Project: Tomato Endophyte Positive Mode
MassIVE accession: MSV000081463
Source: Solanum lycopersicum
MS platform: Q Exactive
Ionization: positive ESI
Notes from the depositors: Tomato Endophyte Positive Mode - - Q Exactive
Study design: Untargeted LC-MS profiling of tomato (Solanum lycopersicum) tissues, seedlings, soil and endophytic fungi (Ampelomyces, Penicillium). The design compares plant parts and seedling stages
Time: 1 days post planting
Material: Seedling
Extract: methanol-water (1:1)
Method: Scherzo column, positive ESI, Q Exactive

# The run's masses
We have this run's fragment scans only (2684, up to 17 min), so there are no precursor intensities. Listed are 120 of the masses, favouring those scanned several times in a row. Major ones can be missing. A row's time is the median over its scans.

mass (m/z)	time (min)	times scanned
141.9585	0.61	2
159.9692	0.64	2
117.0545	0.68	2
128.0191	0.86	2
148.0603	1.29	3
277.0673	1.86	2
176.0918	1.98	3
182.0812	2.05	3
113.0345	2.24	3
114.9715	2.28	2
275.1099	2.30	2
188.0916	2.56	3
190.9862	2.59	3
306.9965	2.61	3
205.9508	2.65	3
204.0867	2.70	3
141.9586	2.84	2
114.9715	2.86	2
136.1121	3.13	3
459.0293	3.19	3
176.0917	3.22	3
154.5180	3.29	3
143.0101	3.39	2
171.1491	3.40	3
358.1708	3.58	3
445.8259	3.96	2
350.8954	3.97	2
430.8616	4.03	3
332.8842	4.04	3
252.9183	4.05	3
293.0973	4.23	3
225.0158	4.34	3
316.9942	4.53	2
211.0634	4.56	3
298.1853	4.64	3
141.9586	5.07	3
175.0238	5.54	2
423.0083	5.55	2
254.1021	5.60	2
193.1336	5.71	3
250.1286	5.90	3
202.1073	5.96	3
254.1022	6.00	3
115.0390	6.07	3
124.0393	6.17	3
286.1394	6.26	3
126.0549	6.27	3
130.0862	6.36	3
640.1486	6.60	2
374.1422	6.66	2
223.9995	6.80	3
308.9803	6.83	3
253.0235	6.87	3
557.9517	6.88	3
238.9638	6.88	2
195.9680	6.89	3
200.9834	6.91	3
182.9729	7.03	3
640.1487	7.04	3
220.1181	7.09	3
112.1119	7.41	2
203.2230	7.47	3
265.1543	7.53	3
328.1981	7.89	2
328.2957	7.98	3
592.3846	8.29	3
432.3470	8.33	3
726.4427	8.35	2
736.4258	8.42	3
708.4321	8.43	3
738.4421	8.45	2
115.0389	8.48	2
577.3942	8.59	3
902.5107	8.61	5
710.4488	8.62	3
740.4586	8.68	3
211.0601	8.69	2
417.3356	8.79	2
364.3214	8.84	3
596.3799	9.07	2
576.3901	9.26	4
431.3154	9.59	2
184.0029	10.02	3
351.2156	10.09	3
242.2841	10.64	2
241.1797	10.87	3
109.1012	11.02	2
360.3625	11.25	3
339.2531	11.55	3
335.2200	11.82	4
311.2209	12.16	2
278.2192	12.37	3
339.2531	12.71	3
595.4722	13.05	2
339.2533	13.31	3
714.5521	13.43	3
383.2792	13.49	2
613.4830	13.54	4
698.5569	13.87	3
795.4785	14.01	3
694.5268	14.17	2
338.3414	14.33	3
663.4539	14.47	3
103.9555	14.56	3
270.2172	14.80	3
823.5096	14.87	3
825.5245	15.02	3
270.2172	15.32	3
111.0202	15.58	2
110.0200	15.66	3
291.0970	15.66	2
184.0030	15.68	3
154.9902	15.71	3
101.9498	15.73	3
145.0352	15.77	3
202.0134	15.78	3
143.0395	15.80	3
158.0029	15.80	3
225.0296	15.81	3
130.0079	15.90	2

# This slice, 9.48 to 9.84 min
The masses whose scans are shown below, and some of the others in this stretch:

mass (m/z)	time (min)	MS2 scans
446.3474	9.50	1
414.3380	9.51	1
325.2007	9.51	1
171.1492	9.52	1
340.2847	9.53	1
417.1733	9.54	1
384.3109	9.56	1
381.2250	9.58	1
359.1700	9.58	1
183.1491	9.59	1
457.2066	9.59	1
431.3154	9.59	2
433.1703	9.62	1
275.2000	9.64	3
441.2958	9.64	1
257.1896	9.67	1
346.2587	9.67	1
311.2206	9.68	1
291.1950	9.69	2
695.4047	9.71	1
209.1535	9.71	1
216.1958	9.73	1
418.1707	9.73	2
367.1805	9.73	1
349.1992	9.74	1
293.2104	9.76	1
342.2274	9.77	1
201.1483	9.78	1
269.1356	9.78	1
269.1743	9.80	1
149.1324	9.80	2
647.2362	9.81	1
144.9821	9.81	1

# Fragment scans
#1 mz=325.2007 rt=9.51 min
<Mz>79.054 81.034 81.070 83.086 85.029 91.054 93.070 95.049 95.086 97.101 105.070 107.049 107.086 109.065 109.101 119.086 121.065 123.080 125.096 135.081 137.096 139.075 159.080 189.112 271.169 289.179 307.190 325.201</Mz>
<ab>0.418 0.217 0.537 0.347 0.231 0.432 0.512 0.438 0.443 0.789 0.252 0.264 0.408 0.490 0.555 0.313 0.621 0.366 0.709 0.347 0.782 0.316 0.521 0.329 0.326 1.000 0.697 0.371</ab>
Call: The ion is C18H29O5+. Estimated probability 1.00.
Fragment ions:
79.054: C6H7+
81.034: C5H5O+
81.070: C6H9+
83.086: C6H11+
85.029: C4H5O2+
91.054: C7H7+
93.070: C7H9+
95.049: C6H7O+
95.086: C7H11+
97.101: C7H13+
105.070: C8H9+
107.049: C7H7O+
107.086: C8H11+
109.065: C7H9O+
109.101: C8H13+
119.086: C9H11+
121.065: C8H9O+
123.080: C8H11O+
125.096: C8H13O+
135.081: C9H11O+
137.096: C9H13O+
139.075: C8H11O2+
159.080: C11H11O+
189.112: C9H17O4+
271.169: C18H23O2+ (3 H2O lost)
289.179: C18H25O3+ (2 H2O lost)
307.190: C18H27O4+ (H2O lost)
325.201: C18H29O5+ (precursor)

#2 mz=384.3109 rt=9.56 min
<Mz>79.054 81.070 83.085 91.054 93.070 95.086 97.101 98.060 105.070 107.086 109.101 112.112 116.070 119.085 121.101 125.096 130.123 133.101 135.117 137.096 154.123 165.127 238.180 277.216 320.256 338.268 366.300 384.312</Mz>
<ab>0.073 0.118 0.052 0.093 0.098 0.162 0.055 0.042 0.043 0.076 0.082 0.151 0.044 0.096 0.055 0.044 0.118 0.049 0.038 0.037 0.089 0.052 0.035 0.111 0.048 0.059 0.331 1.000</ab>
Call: The ion is C22H42NO4+. Estimated probability 0.94.
Fragment ions:
79.054: C6H7+
81.070: C6H9+
83.085: C6H11+
91.054: C7H7+
93.070: C7H9+
95.086: C7H11+
97.101: C7H13+
98.060: C5H8NO+
105.070: C8H9+
107.086: C8H11+
109.101: C8H13+
112.112: C7H14N+
116.070: C5H10NO2+
119.085: C9H11+
121.101: C9H13+
125.096: C8H13O+
130.123: C7H16NO+
133.101: C10H13+
135.117: C10H15+
137.096: C9H13O+
154.123: C9H16NO+
165.127: C11H17O+
238.180: C14H24NO2+
338.268: C20H36NO3+ (C2H6O lost)
366.300: C22H40NO3+ (H2O lost)
384.312: C22H42NO4+ (precursor)

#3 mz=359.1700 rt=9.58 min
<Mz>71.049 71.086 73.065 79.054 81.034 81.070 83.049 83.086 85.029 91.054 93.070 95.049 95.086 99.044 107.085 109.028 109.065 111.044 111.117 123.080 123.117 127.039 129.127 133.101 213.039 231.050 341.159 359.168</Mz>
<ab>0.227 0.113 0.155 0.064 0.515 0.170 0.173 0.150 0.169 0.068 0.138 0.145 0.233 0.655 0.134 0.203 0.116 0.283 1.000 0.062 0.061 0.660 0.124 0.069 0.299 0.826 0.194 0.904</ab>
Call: Likely formula C17H26O8 ([M+H]+, ion C17H27O8+). Estimated probability 0.70.
Fragment ions:
71.049: C4H7O+
71.086: C5H11+
73.065: C4H9O+
79.054: C6H7+
81.034: C5H5O+
81.070: C6H9+
83.049: C5H7O+
83.086: C6H11+
85.029: C4H5O2+
91.054: C7H7+
93.070: C7H9+
95.049: C6H7O+
95.086: C7H11+
99.044: C5H7O2+
107.085: C8H11+
109.028: C6H5O2+
109.065: C7H9O+
111.044: C6H7O2+
111.117: C8H15+
123.080: C8H11O+
123.117: C9H15+
127.039: C6H7O3+
129.127: C8H17O+
133.101: C10H13+
213.039: C9H9O6+
231.050: C9H11O7+
341.159: C17H25O7+ (H2O lost)
359.168: C17H27O8+ (precursor)

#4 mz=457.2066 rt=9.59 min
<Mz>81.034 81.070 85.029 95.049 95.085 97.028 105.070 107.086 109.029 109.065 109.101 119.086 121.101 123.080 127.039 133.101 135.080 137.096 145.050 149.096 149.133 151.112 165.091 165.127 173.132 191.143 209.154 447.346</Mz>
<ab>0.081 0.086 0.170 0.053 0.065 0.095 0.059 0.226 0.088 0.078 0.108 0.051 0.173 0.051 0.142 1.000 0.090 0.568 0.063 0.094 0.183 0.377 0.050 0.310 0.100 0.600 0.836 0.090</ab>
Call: Likely formula C22H32O10 ([M+H]+, ion C22H33O10+). Estimated probability 0.95.
Candidates for C22H32O10 [M+H]+, with the chance of each:
CC1=CC(=O)CC(C)(C)C1C=CC(C)OC1OC(COC(=O)CC(=O)O)C(O)C(O)C1O (in silico) (19%)
other (81%)
Fragment ions:
81.034: C5H5O+
81.070: C6H9+
85.029: C4H5O2+
95.049: C6H7O+
95.085: C7H11+
97.028: C5H5O2+
105.070: C8H9+
107.086: C8H11+
109.029: C6H5O2+
109.065: C7H9O+
109.101: C8H13+
119.086: C9H11+
121.101: C9H13+
123.080: C8H11O+
127.039: C6H7O3+
133.101: C10H13+
135.080: C9H11O+
137.096: C9H13O+
145.050: C6H9O4+
149.096: C10H13O+
149.133: C11H17+
151.112: C10H15O+
165.091: C10H13O2+
165.127: C11H17O+
173.132: C13H17+
191.143: C13H19O+
209.154: C13H21O2+

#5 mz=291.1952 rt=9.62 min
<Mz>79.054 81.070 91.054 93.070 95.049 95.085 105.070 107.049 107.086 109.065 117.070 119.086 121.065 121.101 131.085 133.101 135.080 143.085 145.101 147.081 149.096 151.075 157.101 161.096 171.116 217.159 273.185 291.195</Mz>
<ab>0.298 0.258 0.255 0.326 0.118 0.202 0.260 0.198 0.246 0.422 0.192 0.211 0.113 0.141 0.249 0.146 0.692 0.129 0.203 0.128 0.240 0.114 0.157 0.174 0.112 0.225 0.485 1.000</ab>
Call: The ion is C18H27O3+. Estimated probability 1.00.
Fragment ions:
79.054: C6H7+
81.070: C6H9+
91.054: C7H7+
93.070: C7H9+
95.049: C6H7O+
95.085: C7H11+
105.070: C8H9+
107.049: C7H7O+
107.086: C8H11+
109.065: C7H9O+
117.070: C9H9+
119.086: C9H11+
121.065: C8H9O+
121.101: C9H13+
131.085: C10H11+
133.101: C10H13+
135.080: C9H11O+
143.085: C11H11+
145.101: C11H13+
147.081: C10H11O+
149.096: C10H13O+
151.075: C9H11O2+
157.101: C12H13+
161.096: C11H13O+
171.116: C13H15+
217.159: C15H21O+ (C3H6O2 lost)
273.185: C18H25O2+ (H2O lost)
291.195: C18H27O3+ (precursor)

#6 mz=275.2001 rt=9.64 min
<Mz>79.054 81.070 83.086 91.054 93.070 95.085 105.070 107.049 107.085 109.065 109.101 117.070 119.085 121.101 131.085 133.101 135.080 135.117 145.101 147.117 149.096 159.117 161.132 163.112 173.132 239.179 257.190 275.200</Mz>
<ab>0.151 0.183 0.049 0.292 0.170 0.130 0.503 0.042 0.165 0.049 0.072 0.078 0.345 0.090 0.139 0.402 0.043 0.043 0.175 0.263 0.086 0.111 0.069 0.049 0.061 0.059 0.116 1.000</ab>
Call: The ion is C18H27O2+. Estimated probability 1.00.
Fragment ions:
79.054: C6H7+
81.070: C6H9+
83.086: C6H11+
91.054: C7H7+
93.070: C7H9+
95.085: C7H11+
105.070: C8H9+
107.049: C7H7O+
107.085: C8H11+
109.065: C7H9O+
109.101: C8H13+
117.070: C9H9+
119.085: C9H11+
121.101: C9H13+
131.085: C10H11+
133.101: C10H13+
135.080: C9H11O+
135.117: C10H15+
145.101: C11H13+
147.117: C11H15+
149.096: C10H13O+
159.117: C12H15+
161.132: C12H17+
163.112: C11H15O+
173.132: C13H17+
239.179: C18H23+ (2 H2O lost)
257.190: C18H25O+ (H2O lost)
275.200: C18H27O2+ (precursor)

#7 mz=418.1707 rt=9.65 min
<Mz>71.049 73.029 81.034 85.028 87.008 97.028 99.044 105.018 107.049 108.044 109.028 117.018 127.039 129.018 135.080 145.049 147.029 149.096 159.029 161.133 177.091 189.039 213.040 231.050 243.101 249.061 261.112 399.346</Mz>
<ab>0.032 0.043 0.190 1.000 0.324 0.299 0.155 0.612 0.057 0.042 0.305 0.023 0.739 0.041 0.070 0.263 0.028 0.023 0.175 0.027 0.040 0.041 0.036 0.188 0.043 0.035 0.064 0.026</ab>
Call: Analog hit: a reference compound | Cc1cc(OC2OC(COC(=O)CC(=O)O)C(O)C(O)C2O)c(C(C)C)cc1O | [M+NH4]+ | delta -14.0157 | -CH2. Ion C18H28NO10+, neutral C18H24O10. Most simply one CH2 fewer (demethylated form or lower homolog), position undetermined. The link is tentative.
Fragment ions:
71.049: C4H7O+
73.029: C3H5O2+
81.034: C5H5O+
85.028: C4H5O2+
87.008: C3H3O3+
97.028: C5H5O2+
99.044: C5H7O2+
105.018: C3H5O4+
108.044: C6H6NO+
109.028: C6H5O2+
117.018: C4H5O4+
127.039: C6H7O3+
129.018: C5H5O4+
135.080: C9H11O+
145.049: C6H9O4+
147.029: C5H7O5+
149.096: C10H13O+
159.029: C6H7O5+
177.091: C11H13O2+
189.039: C7H9O6+
213.040: C9H9O6+
231.050: C9H11O7+

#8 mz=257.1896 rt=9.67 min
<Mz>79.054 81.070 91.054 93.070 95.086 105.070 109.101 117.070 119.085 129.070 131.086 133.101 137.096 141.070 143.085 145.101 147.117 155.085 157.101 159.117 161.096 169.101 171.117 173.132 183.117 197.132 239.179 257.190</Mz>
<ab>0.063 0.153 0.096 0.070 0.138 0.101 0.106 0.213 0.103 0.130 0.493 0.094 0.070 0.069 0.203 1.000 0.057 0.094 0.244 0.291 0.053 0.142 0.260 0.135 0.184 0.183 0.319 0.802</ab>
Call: The ion is C18H25O+. Estimated probability 1.00.
Fragment ions:
79.054: C6H7+
81.070: C6H9+
91.054: C7H7+
93.070: C7H9+
95.086: C7H11+
105.070: C8H9+
109.101: C8H13+
117.070: C9H9+
119.085: C9H11+
129.070: C10H9+
131.086: C10H11+
133.101: C10H13+
137.096: C9H13O+
141.070: C11H9+
143.085: C11H11+
145.101: C11H13+
147.117: C11H15+
155.085: C12H11+
157.101: C12H13+
159.117: C12H15+ (C6H10O lost)
161.096: C11H13O+ (C7H12 lost)
169.101: C13H13+ (C5H12O lost)
171.117: C13H15+ (C5H10O lost)
173.132: C13H17+ (C5H8O lost)
183.117: C14H15+ (C4H10O lost)
197.132: C15H17+ (C3H8O lost)
239.179: C18H23+ (H2O lost)
257.190: C18H25O+ (precursor)

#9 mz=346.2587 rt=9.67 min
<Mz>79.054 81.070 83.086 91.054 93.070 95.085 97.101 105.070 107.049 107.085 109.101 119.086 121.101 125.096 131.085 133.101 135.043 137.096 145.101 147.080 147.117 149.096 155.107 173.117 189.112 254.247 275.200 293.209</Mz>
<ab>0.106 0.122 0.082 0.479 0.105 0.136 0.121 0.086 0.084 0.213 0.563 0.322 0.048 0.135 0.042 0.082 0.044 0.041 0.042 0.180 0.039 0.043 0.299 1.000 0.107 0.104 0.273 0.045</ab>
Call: Likely formula C18H32O5 ([M+NH4]+, ion C18H36NO5+). Estimated probability 0.95. Likely class: Fatty Acyls.
Fragment ions:
79.054: C6H7+
81.070: C6H9+
83.086: C6H11+
91.054: C7H7+
93.070: C7H9+
95.085: C7H11+
97.101: C7H13+
105.070: C8H9+
107.049: C7H7O+
107.085: C8H11+
109.101: C8H13+
119.086: C9H11+
121.101: C9H13+
125.096: C8H13O+
131.085: C10H11+
133.101: C10H13+
135.043: C8H7O2+
137.096: C9H13O+
145.101: C11H13+
147.080: C10H11O+
149.096: C10H13O+
155.107: C9H15O2+
173.117: C9H17O3+
189.112: C9H17O4+
254.247: C16H32NO+ (C2H4O4 lost)
275.200: C18H27O2+

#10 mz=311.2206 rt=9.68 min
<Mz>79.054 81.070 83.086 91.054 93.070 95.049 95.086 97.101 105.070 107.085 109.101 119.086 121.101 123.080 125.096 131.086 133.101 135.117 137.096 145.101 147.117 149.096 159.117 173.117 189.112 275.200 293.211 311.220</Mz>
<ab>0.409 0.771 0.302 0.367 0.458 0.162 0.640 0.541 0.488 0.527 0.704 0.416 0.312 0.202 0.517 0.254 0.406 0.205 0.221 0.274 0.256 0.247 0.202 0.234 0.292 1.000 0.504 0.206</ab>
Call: Comes out with scan 9, and the two masses fit one molecule, C18H32O5, as [M+NH4]+ there and [M+H-H2O]+ here. So this ion is probably C18H31O4+.
Fragment ions:
79.054: C6H7+
81.070: C6H9+
83.086: C6H11+
91.054: C7H7+
93.070: C7H9+
95.049: C6H7O+
95.086: C7H11+
97.101: C7H13+
105.070: C8H9+
107.085: C8H11+
109.101: C8H13+
119.086: C9H11+
121.101: C9H13+
123.080: C8H11O+
125.096: C8H13O+
131.086: C10H11+
133.101: C10H13+
135.117: C10H15+
137.096: C9H13O+
145.101: C11H13+
147.117: C11H15+
149.096: C10H13O+
159.117: C12H15+
173.117: C9H17O3+
189.112: C9H17O4+
275.200: C18H27O2+ (2 H2O lost)
293.211: C18H29O3+ (H2O lost)
311.220: C18H31O4+ (precursor)

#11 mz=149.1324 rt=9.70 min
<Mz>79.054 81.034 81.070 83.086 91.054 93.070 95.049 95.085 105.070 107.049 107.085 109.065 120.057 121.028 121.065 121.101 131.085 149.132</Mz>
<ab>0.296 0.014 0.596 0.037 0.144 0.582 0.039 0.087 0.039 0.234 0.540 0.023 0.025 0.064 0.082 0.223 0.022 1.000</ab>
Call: The ion is C11H17+. Estimated probability 1.00.
Fragment ions:
79.054: C6H7+ (C5H10 lost)
81.070: C6H9+ (C5H8 lost)
83.086: C6H11+ (C5H6 lost)
91.054: C7H7+ (C4H10 lost)
93.070: C7H9+ (C4H8 lost)
95.085: C7H11+ (C4H6 lost)
105.070: C8H9+ (C3H8 lost)
107.085: C8H11+ (C3H6 lost)
121.101: C9H13+ (C2H4 lost)
149.132: C11H17+ (precursor)

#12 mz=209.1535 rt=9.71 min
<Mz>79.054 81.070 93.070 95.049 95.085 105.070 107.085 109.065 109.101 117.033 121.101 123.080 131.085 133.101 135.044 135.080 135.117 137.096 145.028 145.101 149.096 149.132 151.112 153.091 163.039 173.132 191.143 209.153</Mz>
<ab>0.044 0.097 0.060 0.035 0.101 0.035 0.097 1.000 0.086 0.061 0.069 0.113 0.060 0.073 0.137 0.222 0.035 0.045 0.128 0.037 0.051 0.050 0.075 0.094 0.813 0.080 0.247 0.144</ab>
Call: The ion is C13H21O2+. May be an in-source fragment. Estimated probability 1.00.
Fragment ions:
79.054: C6H7+
81.070: C6H9+
93.070: C7H9+
95.085: C7H11+
107.085: C8H11+
109.065: C7H9O+
109.101: C8H13+
121.101: C9H13+ (C4H8O2 lost)
123.080: C8H11O+ (C5H10O lost)
131.085: C10H11+
133.101: C10H13+ (C3H8O2 lost)
135.080: C9H11O+ (C4H10O lost)
137.096: C9H13O+ (C4H8O lost)
149.096: C10H13O+ (C3H8O lost)
149.132: C11H17+ (C2H4O2 lost)
151.112: C10H15O+ (C3H6O lost)
153.091: C9H13O2+ (C4H8 lost)
173.132: C13H17+ (2 H2O lost)
191.143: C13H19O+ (H2O lost)
209.153: C13H21O2+ (precursor)

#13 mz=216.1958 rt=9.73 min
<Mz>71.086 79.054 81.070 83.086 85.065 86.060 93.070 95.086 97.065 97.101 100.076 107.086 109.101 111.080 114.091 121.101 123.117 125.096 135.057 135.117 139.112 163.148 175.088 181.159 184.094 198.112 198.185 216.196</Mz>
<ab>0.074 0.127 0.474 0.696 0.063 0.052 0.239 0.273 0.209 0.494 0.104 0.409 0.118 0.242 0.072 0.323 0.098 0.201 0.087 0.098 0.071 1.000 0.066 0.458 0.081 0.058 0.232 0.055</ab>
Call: The ion is C12H26NO2+. Estimated probability 1.00.
Fragment ions:
71.086: C5H11+
79.054: C6H7+
81.070: C6H9+
83.086: C6H11+
85.065: C5H9O+
86.060: C4H8NO+
93.070: C7H9+
95.086: C7H11+
97.065: C6H9O+
97.101: C7H13+
100.076: C5H10NO+
107.086: C8H11+
109.101: C8H13+
111.080: C7H11O+
114.091: C6H12NO+
121.101: C9H13+
123.117: C9H15+
135.117: C10H15+
139.112: C9H15O+
163.148: C12H19+ (2 H2O + NH3 lost)
181.159: C12H21O+ (H2O + NH3 lost)
198.185: C12H24NO+ (H2O lost)
216.196: C12H26NO2+ (precursor)

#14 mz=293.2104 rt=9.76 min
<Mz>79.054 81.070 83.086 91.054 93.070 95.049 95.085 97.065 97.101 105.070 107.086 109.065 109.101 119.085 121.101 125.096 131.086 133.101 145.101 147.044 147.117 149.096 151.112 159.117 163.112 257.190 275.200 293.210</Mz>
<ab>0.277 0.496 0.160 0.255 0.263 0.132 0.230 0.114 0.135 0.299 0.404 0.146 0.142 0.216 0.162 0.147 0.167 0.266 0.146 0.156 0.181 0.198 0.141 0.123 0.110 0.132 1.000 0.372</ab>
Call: The ion is C18H29O3+. Estimated probability 1.00. Likely class: Fatty Acyls.
Fragment ions:
79.054: C6H7+
81.070: C6H9+
83.086: C6H11+
91.054: C7H7+
93.070: C7H9+
95.049: C6H7O+
95.085: C7H11+
97.065: C6H9O+
97.101: C7H13+
105.070: C8H9+
107.086: C8H11+
109.065: C7H9O+
109.101: C8H13+
119.085: C9H11+
121.101: C9H13+
125.096: C8H13O+
131.086: C10H11+
133.101: C10H13+
145.101: C11H13+
147.044: C9H7O2+
147.117: C11H15+
149.096: C10H13O+
151.112: C10H15O+
159.117: C12H15+
163.112: C11H15O+
257.190: C18H25O+ (2 H2O lost)
275.200: C18H27O2+ (H2O lost)
293.210: C18H29O3+ (precursor)

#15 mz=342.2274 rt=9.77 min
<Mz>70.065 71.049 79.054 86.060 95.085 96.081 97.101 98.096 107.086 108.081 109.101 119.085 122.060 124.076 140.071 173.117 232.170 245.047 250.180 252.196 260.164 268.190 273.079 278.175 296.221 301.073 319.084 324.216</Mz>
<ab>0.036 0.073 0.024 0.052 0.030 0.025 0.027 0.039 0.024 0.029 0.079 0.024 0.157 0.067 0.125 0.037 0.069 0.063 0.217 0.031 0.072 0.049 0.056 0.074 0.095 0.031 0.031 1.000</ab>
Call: The ion is C18H32NO5+. Estimated probability 0.99.
Fragment ions:
71.049: C4H7O+
86.060: C4H8NO+
109.101: C8H13+
122.060: C7H8NO+
124.076: C7H10NO+
140.071: C7H10NO2+
232.170: C15H22NO+
250.180: C15H24NO2+ (C3H8O3 lost)
260.164: C16H22NO2+
268.190: C15H26NO3+ (C3H6O2 lost)
278.175: C16H24NO3+
296.221: C17H30NO3+ (CH2O2 lost)
324.216: C18H30NO4+ (H2O lost)

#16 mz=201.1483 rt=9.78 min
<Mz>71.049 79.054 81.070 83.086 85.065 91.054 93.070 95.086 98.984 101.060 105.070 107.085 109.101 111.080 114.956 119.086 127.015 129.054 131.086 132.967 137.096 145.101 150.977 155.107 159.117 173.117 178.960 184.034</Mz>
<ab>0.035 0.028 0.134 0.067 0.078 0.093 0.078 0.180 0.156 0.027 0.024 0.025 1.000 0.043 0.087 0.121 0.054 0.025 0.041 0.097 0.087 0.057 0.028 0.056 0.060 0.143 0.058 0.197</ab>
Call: Likely formula C11H20O3 ([M+H]+, ion C11H21O3+). Estimated probability 0.95.
Candidates for C11H20O3 [M+H]+, with the chance of each:
Ethyl 9-oxononanoate, CCOC(=O)CCCCCCCC=O (14%)
other (86%)
Fragment ions:
81.070: C6H9+
83.086: C6H11+
85.065: C5H9O+
91.054: C7H7+
93.070: C7H9+
95.086: C7H11+
109.101: C8H13+ (C3H8O3 lost)
111.080: C7H11O+ (C4H10O2 lost)
119.086: C9H11+
131.086: C10H11+
137.096: C9H13O+
155.107: C9H15O2+ (C2H6O lost)
173.117: C9H17O3+ (C2H4 lost)

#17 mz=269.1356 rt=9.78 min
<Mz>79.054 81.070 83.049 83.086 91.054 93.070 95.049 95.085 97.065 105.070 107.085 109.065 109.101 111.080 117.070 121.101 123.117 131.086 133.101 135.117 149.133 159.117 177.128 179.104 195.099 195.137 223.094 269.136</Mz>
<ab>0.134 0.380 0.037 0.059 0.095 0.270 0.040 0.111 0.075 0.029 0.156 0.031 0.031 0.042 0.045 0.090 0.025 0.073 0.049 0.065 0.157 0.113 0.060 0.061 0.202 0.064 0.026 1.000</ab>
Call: Likely formula C12H22O5 ([M+Na]+, ion C12H22NaO5+). Estimated probability 0.96.
Fragment ions:
79.054: C6H7+
81.070: C6H9+
83.049: C5H7O+
83.086: C6H11+
91.054: C7H7+
93.070: C7H9+
95.049: C6H7O+
95.085: C7H11+
97.065: C6H9O+
105.070: C8H9+
107.085: C8H11+
109.065: C7H9O+
109.101: C8H13+
111.080: C7H11O+
117.070: C9H9+
121.101: C9H13+
123.117: C9H15+
131.086: C10H11+
133.101: C10H13+
135.117: C10H15+
149.133: C11H17+
177.128: C12H17O+
179.104: C9H16NaO2+ (C3H6O3 lost)
195.099: C9H16NaO3+ (C3H6O2 lost)
195.137: C12H19O2+
223.094: C10H16NaO4+ (C2H6O lost)
269.136: C12H22NaO5+ (precursor)

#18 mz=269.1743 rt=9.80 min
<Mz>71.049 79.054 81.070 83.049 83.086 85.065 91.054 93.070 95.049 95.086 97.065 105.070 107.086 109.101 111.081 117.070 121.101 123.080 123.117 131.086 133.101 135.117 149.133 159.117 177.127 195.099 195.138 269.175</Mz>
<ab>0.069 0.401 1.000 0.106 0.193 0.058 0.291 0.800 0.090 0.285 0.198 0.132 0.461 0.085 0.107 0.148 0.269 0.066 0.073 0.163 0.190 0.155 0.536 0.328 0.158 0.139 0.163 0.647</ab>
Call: The ion is C15H25O4+. Estimated probability 1.00.
Fragment ions:
71.049: C4H7O+
79.054: C6H7+
81.070: C6H9+
83.049: C5H7O+
83.086: C6H11+
85.065: C5H9O+
91.054: C7H7+
93.070: C7H9+
95.049: C6H7O+
95.086: C7H11+
97.065: C6H9O+
105.070: C8H9+
107.086: C8H11+
109.101: C8H13+
111.081: C7H11O+
117.070: C9H9+
121.101: C9H13+
123.080: C8H11O+
123.117: C9H15+
131.086: C10H11+
133.101: C10H13+
135.117: C10H15+
149.133: C11H17+
159.117: C12H15+
177.127: C12H17O+ (C3H8O3 lost)
195.138: C12H19O2+ (C3H6O2 lost)
269.175: C15H25O4+ (precursor)

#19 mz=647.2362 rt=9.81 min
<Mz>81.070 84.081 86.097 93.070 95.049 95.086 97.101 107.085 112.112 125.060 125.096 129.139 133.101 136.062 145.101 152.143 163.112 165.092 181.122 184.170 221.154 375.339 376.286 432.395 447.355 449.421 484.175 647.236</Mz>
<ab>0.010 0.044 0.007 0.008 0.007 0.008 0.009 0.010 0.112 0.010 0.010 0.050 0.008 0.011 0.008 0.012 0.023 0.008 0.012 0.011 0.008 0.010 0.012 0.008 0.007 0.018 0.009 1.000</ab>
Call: Tentatively Grossamide or its isomer, COc1cc(C2Oc3c(OC)cc(C=CC(=O)NCCc4ccc(O)cc4)cc3C2C(=O)NCCc2ccc(O)cc2)ccc1O or a related isomer (C36H36N2O8, [M+Na]+). Another ion of the same compound would help confirm this. Estimated probability 0.69.
Fragment ions:
81.070: C6H9+
84.081: C5H10N+
86.097: C5H12N+
93.070: C7H9+
95.049: C6H7O+
95.086: C7H11+
97.101: C7H13+
107.085: C8H11+
112.112: C7H14N+
125.060: C7H9O2+
125.096: C8H13O+
129.139: C7H17N2+
133.101: C10H13+
145.101: C11H13+
152.143: C10H18N+
163.112: C11H15O+
165.092: C10H13O2+
181.122: C11H17O2+
184.170: C11H22NO+
221.154: C14H21O2+
647.236: C36H36N2NaO8+ (precursor)

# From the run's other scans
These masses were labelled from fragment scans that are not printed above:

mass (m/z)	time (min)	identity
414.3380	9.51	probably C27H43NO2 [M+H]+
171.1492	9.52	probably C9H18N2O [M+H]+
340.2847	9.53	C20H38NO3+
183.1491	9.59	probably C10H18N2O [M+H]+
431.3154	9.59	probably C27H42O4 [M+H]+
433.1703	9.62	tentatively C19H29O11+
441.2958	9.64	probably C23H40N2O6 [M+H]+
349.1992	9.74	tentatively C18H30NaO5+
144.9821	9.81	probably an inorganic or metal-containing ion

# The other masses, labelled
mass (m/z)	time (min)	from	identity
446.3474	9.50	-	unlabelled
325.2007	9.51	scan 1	C18H29O5+
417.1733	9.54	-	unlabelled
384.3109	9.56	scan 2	C22H42NO4+
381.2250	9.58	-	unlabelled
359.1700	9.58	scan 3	probably C17H26O8 [M+H]+
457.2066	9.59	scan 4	probably C22H32O10 [M+H]+
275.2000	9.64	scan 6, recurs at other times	C18H27O2+ (perhaps background, or a peak's tail)
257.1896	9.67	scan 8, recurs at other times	C18H25O+ (perhaps background, or a peak's tail)
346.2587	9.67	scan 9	probably C18H32O5 [M+NH4]+
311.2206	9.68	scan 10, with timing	probably [M+H-H2O]+ of the molecule that gives 346.2587 (C18H32O5)
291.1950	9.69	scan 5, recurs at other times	C18H27O3+ (perhaps background, or a peak's tail)
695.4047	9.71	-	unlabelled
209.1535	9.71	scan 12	C13H21O2+
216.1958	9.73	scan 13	C12H26NO2+
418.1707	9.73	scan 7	probably C18H24O10 [M+NH4]+
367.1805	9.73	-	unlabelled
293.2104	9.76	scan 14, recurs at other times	C18H29O3+ (perhaps background, or a peak's tail)
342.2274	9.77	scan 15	C18H32NO5+
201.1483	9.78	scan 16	probably C11H20O3 [M+H]+
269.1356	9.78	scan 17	probably C12H22O5 [M+Na]+
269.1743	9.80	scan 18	C15H25O4+
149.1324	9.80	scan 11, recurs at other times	C11H17+ (perhaps background, or a peak's tail)
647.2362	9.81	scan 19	tentatively Grossamide or its isomer, C36H36N2O8 [M+Na]+

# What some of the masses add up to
- At 9.67 min, 2 masses probably come from one molecule, C18H32O5: 346.2587 [M+NH4]+ and 311.2206 [M+H-H2O]+.